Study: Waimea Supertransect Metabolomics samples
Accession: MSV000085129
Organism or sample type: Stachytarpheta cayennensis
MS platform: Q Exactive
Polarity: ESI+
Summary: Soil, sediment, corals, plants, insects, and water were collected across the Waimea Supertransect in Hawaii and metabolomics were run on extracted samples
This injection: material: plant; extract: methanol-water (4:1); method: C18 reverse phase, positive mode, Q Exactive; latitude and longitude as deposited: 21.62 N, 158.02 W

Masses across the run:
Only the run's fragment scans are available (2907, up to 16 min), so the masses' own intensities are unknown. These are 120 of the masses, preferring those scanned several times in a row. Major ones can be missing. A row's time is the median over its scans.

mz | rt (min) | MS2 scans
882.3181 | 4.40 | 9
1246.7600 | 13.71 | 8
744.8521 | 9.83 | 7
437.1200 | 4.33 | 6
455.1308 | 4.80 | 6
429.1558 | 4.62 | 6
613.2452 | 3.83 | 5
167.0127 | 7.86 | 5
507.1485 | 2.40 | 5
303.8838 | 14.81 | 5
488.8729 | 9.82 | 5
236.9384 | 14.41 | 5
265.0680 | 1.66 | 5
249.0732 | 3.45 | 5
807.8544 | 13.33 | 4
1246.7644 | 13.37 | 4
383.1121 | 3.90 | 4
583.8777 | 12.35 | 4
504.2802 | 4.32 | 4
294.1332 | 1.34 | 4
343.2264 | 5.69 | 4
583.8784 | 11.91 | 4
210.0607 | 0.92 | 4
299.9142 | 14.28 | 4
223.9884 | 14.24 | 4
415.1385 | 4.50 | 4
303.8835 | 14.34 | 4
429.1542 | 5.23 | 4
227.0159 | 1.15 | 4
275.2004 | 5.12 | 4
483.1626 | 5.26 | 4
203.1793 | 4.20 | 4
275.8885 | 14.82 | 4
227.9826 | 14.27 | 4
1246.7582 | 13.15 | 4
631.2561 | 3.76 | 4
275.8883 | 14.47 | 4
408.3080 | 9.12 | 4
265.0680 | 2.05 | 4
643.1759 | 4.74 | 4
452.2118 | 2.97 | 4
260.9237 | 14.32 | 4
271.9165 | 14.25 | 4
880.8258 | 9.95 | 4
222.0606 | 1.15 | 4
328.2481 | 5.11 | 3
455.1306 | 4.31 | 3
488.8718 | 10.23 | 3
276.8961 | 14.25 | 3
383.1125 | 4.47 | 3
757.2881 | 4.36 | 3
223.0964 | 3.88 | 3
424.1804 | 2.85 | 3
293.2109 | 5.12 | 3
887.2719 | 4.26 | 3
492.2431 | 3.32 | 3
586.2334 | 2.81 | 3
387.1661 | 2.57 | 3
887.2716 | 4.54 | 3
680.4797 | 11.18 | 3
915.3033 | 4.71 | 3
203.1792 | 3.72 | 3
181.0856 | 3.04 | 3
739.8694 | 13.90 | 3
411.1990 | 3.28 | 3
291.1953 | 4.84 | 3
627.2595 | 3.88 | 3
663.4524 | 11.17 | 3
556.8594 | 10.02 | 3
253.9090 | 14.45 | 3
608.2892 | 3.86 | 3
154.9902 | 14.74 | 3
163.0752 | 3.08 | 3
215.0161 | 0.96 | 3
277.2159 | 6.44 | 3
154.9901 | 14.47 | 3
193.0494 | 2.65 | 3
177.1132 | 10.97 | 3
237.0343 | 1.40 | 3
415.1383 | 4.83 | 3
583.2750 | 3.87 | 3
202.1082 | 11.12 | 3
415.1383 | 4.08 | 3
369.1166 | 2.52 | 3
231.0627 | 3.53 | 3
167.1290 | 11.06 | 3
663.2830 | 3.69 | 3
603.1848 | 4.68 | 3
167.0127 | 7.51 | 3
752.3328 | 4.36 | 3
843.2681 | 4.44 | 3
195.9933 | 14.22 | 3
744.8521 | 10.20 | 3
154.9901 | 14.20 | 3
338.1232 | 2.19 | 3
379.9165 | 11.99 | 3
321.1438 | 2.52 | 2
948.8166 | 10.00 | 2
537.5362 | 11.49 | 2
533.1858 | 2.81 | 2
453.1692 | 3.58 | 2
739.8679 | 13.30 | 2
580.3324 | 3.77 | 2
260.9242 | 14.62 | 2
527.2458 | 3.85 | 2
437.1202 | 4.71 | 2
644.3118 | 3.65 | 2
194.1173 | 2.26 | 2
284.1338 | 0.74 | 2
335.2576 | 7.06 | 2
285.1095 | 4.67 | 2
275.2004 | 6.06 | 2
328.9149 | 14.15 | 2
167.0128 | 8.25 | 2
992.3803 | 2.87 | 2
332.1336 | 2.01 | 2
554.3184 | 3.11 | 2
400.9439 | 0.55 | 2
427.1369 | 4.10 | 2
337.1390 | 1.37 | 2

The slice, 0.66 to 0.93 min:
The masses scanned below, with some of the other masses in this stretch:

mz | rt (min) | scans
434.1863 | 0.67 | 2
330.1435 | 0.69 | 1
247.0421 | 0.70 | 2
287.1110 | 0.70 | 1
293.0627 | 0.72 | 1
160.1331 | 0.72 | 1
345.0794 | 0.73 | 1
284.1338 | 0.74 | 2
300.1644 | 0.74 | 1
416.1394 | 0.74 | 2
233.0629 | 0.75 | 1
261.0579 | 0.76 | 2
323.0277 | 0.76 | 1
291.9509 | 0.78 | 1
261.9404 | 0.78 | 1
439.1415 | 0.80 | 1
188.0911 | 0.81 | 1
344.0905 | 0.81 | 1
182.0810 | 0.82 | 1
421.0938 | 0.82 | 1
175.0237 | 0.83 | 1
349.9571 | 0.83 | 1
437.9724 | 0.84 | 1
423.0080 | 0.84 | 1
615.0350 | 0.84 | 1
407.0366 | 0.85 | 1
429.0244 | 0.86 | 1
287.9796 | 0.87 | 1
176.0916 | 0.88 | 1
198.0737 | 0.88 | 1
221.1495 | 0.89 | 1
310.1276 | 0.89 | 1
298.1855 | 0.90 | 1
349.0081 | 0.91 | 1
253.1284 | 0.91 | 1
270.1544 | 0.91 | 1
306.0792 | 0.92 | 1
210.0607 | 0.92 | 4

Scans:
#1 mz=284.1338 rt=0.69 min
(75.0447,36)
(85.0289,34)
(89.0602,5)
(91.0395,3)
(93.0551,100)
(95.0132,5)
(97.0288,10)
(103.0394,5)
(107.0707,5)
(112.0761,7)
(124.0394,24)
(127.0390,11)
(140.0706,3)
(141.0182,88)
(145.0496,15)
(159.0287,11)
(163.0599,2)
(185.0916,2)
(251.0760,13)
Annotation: Tentative composition C10H22NO8+. A better scan would help confirm this.
Peak formulas, by exact mass:
75.0447 = C3H7O2+
85.0289 = C4H5O2+
89.0602 = C4H9O2+
93.0551 = C3H9O3+
95.0132 = C5H3O2+
97.0288 = C5H5O2+
103.0394 = C4H7O3+
107.0707 = C4H11O3+
127.0390 = C6H7O3+
141.0182 = C6H5O4+
145.0496 = C6H9O4+

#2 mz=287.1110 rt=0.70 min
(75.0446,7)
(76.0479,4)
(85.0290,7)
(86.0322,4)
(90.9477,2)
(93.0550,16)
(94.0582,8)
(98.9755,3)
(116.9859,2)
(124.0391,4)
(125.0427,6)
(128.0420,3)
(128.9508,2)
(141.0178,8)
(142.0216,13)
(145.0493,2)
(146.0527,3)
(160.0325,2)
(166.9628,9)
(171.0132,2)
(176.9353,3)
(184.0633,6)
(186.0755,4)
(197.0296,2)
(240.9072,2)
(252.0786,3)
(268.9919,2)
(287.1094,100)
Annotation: Low-mass fragments fit 124.0391 C6H6NO2+, 93.0550 C3H9O3+, 85.0290 C4H5O2+, 75.0446 C3H7O2+.

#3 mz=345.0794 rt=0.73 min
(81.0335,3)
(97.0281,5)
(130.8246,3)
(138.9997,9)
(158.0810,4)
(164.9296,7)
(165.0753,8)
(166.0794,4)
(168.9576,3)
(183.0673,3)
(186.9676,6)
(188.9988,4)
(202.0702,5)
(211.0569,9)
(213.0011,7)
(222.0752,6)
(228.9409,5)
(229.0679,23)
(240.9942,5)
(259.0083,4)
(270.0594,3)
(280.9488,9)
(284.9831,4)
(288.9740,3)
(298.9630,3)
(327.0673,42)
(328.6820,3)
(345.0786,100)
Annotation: Composition C12H18NaO10+; not identified further. A better scan would help confirm this.

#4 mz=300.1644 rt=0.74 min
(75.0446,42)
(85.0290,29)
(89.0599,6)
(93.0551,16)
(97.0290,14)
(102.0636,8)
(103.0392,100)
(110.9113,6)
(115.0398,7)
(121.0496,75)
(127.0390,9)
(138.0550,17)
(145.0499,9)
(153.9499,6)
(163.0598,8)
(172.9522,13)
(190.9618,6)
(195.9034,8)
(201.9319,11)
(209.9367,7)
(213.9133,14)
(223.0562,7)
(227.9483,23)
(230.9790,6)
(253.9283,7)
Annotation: Low-mass fragments fit 138.0550 C7H8NO2+, 127.0390 C6H7O3+, 115.0398 C5H7O3+, 103.0392 C4H7O3+, 97.0290 C5H5O2+, 93.0551 C3H9O3+, 89.0599 C4H9O2+, 85.0290 C4H5O2+, 75.0446 C3H7O2+. Candidate ion formulas, none certain: C11H26NO8+ 0.38.

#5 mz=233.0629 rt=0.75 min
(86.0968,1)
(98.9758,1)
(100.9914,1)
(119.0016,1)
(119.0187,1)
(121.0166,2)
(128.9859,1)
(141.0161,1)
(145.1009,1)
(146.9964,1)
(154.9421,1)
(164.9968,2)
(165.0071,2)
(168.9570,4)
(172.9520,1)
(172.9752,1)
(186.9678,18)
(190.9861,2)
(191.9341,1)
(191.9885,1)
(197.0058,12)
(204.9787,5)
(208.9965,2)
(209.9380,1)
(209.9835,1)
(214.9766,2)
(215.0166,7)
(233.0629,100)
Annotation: Tentative composition C7H14NaO7+. This ion alone may not settle the call.

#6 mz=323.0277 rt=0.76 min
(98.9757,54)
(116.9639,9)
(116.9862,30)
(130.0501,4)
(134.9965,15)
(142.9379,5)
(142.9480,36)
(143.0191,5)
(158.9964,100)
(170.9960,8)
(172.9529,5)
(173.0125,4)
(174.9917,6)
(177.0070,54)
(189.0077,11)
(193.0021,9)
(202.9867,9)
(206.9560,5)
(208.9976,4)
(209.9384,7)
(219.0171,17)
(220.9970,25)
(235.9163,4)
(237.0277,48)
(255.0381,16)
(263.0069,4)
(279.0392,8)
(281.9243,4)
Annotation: Probably not a sample metabolite as such: calcium adduct ion, CaC9H15O10+.

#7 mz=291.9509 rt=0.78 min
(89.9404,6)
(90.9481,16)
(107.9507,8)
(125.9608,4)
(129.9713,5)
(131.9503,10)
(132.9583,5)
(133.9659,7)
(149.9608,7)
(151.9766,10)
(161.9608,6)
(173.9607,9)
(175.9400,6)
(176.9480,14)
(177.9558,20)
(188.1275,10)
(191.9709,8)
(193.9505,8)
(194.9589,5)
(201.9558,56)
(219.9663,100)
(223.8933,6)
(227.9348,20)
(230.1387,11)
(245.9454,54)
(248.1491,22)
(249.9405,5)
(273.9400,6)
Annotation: Likely inorganic or metal-containing ion.

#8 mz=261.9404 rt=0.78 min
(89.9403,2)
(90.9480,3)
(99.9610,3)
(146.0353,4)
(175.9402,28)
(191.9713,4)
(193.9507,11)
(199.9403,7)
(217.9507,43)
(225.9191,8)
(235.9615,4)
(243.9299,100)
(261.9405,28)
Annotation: Likely inorganic or metal-containing ion.

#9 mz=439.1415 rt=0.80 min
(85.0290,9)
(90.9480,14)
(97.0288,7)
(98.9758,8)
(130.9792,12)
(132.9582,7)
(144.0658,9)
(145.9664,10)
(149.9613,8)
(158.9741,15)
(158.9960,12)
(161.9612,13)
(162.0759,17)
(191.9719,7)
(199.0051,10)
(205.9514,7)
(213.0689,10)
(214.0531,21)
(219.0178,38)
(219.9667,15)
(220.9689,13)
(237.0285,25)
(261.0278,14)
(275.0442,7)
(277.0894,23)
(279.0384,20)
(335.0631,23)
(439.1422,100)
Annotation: Mass differences fit C6H10O5 to 277.0894. Low-mass fragments fit 144.0658 C6H10NO3+, 97.0288 C5H5O2+, 85.0290 C4H5O2+.

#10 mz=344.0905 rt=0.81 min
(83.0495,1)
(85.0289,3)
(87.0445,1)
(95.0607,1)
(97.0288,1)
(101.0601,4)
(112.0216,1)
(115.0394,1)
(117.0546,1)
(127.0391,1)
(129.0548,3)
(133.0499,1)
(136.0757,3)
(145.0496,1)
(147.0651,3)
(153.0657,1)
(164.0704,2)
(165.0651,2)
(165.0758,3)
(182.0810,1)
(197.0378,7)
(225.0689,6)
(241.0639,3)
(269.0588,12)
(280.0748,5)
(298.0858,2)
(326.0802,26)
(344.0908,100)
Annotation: Ion C13H18N3O6S+, likely [M+H]+ of C13H17N3O6S; structure open.
Peak formulas, by exact mass:
85.0289 = C4H5O2+
87.0445 = C4H7O2+
97.0288 = C5H5O2+
101.0601 = C5H9O2+
129.0548 = C6H9O3+
136.0757 = C8H10NO+
147.0651 = C6H11O4+
153.0657 = C7H9N2O2+
164.0704 = C9H10NO2+
165.0758 = C6H13O5+
197.0378 = C8H9N2O2S+
225.0689 = C10H13N2O2S+
241.0639 = C10H13N2O3S+
269.0588 = C11H13N2O4S+ (C2H5NO2 lost)
280.0748 = C12H14N3O3S+ (CH2O2 + H2O lost)
298.0858 = C12H16N3O4S+ (CH2O2 lost)
326.0802 = C13H16N3O5S+ (H2O lost)
344.0908 = precursor

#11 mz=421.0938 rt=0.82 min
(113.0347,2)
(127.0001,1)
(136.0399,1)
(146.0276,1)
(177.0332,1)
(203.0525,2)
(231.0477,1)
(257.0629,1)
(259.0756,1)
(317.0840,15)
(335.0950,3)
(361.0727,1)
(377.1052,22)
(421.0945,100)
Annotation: Ion C14H22NaO13+, likely [M+Na]+ of C14H22O13; structure open.
Peak formulas, by exact mass:
127.0001 = C3H4NaO4+
203.0525 = C6H12NaO6+
231.0477 = C7H12NaO7+
317.0840 = C11H18NaO9+
335.0950 = C11H20NaO10+ (C3H2O3 lost)
377.1052 = C13H22NaO11+ (CO2 lost)
421.0945 = precursor

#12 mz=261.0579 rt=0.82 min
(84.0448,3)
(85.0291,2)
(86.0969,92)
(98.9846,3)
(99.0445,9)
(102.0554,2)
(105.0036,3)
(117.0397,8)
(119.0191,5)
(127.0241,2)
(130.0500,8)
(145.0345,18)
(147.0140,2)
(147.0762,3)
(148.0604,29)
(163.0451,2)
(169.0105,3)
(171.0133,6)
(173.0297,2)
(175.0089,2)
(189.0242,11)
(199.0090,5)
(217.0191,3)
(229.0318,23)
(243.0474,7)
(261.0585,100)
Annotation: Mass differences fit CH4O to 229.0318. Low-mass fragments fit 130.0500 C5H8NO3+, 99.0445 C5H7O2+.

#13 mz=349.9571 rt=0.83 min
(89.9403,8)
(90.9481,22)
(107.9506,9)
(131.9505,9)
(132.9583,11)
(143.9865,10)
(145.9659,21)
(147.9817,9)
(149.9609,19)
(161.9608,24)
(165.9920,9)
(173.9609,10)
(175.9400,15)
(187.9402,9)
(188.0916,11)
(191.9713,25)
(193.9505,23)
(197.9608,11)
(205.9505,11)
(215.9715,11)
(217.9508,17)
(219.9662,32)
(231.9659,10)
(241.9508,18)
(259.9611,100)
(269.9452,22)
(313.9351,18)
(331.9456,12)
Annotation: Likely inorganic or metal-containing ion.

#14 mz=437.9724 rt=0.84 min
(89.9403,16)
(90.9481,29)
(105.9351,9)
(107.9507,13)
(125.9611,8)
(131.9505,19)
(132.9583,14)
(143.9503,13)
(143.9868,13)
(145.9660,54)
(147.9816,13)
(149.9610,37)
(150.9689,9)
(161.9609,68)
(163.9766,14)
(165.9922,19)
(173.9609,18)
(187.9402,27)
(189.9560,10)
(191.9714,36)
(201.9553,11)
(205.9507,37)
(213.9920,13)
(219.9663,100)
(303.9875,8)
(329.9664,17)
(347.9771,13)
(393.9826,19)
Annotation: Likely inorganic or metal-containing ion.

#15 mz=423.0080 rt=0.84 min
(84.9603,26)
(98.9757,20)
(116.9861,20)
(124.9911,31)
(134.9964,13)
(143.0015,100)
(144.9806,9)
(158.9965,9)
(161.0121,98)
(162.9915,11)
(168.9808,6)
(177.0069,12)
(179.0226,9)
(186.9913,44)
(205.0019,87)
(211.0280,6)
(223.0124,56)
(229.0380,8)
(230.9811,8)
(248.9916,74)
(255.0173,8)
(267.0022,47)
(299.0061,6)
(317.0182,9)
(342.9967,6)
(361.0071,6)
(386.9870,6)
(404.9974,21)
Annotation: Likely metal adduct ion.

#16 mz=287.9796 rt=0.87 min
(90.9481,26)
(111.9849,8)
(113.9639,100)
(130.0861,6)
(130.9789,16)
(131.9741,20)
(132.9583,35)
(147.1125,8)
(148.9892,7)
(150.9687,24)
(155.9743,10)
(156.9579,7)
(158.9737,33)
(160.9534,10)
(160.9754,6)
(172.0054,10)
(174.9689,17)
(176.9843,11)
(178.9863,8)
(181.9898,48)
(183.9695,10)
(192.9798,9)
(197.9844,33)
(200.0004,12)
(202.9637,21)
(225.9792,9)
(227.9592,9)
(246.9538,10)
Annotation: Likely inorganic or metal-containing ion.

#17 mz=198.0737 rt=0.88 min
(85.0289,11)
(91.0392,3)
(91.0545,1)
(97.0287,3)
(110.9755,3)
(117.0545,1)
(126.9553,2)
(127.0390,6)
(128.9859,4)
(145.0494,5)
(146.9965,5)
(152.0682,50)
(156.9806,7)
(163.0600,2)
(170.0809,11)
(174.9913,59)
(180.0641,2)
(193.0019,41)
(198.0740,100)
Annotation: Ion C7H13NNaO4+, likely [M+Na]+ of C7H13NO4; structure open.

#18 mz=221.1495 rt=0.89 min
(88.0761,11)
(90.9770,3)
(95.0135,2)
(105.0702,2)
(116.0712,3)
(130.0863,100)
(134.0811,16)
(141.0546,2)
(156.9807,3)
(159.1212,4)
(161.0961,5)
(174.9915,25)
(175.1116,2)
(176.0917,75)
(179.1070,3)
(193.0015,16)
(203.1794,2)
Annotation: Ion C9H21N2O4+, likely [M+NH4]+ of C9H17NO4; structure open. Class: Carboxylic acids and derivatives.
Peak formulas, by exact mass:
88.0761 = C4H10NO+
130.0863 = C6H12NO2+ (C3H9NO2 lost)
134.0811 = C5H12NO3+ (C4H9NO lost)
176.0917 = C7H14NO4+ (C2H7N lost)

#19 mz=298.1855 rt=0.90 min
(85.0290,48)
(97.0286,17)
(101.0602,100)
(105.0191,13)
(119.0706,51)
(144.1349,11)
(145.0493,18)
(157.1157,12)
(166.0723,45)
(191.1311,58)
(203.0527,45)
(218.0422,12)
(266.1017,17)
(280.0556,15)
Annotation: Low-mass fragments fit 166.0723 C6H8N5O+, 119.0706 C5H11O3+, 101.0602 C5H9O2+, 97.0286 C5H5O2+, 85.0290 C4H5O2+. Candidate ion formulas, none certain: C12H28NO7+ 0.42.

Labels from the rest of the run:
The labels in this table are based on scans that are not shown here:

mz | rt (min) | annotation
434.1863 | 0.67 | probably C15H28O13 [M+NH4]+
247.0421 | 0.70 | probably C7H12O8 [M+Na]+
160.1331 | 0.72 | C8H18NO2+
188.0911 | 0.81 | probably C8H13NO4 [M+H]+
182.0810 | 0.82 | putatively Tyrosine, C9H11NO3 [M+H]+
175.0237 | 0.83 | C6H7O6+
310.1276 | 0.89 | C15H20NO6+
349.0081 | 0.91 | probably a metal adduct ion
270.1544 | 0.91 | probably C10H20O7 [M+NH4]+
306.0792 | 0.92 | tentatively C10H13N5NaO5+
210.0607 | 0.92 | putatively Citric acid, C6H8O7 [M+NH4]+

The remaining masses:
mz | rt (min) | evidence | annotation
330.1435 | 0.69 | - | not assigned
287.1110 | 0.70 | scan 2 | not assigned
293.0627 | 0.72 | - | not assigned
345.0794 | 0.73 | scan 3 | probably C12H18NaO10+
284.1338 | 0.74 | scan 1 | tentatively C10H22NO8+
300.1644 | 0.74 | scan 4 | not assigned
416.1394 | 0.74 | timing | probably [M+NH4]+ of the molecule that gives 421.0938 (C14H22O13)
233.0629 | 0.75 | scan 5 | tentatively C7H14NaO7+
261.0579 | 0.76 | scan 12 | not assigned
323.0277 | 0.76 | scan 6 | probably a calcium adduct ion
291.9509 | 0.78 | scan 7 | probably an inorganic or metal-containing ion
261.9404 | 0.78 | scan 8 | probably an inorganic or metal-containing ion
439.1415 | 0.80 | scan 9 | not assigned
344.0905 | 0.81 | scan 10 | probably C13H17N3O6S [M+H]+
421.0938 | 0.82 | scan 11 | probably C14H22O13 [M+Na]+
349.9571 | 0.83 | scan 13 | probably an inorganic or metal-containing ion
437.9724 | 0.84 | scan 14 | probably an inorganic or metal-containing ion
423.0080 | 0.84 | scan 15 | probably a metal adduct ion
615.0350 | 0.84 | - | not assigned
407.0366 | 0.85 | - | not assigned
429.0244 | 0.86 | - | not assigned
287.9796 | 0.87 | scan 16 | probably an inorganic or metal-containing ion
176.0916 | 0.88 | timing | probably [M+H]+ of the molecule that gives 198.0737 (C7H13NO4)
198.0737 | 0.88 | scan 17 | probably C7H13NO4 [M+Na]+
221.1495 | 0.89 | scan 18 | probably C9H17NO4 [M+NH4]+
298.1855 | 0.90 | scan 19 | not assigned
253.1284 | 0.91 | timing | probably [M+H]+ of the molecule that gives 270.1544 (C10H20O7)

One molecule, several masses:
- At 0.82 min, 2 masses probably come from one molecule, C14H22O13: 421.0938 [M+Na]+ and 416.1394 [M+NH4]+.
- At 0.88 min, 2 masses probably come from one molecule, C7H13NO4: 198.0737 [M+Na]+ and 176.0916 [M+H]+.
- At 0.91 min, 2 masses probably come from one molecule, C10H20O7: 270.1544 [M+NH4]+ and 253.1284 [M+H]+.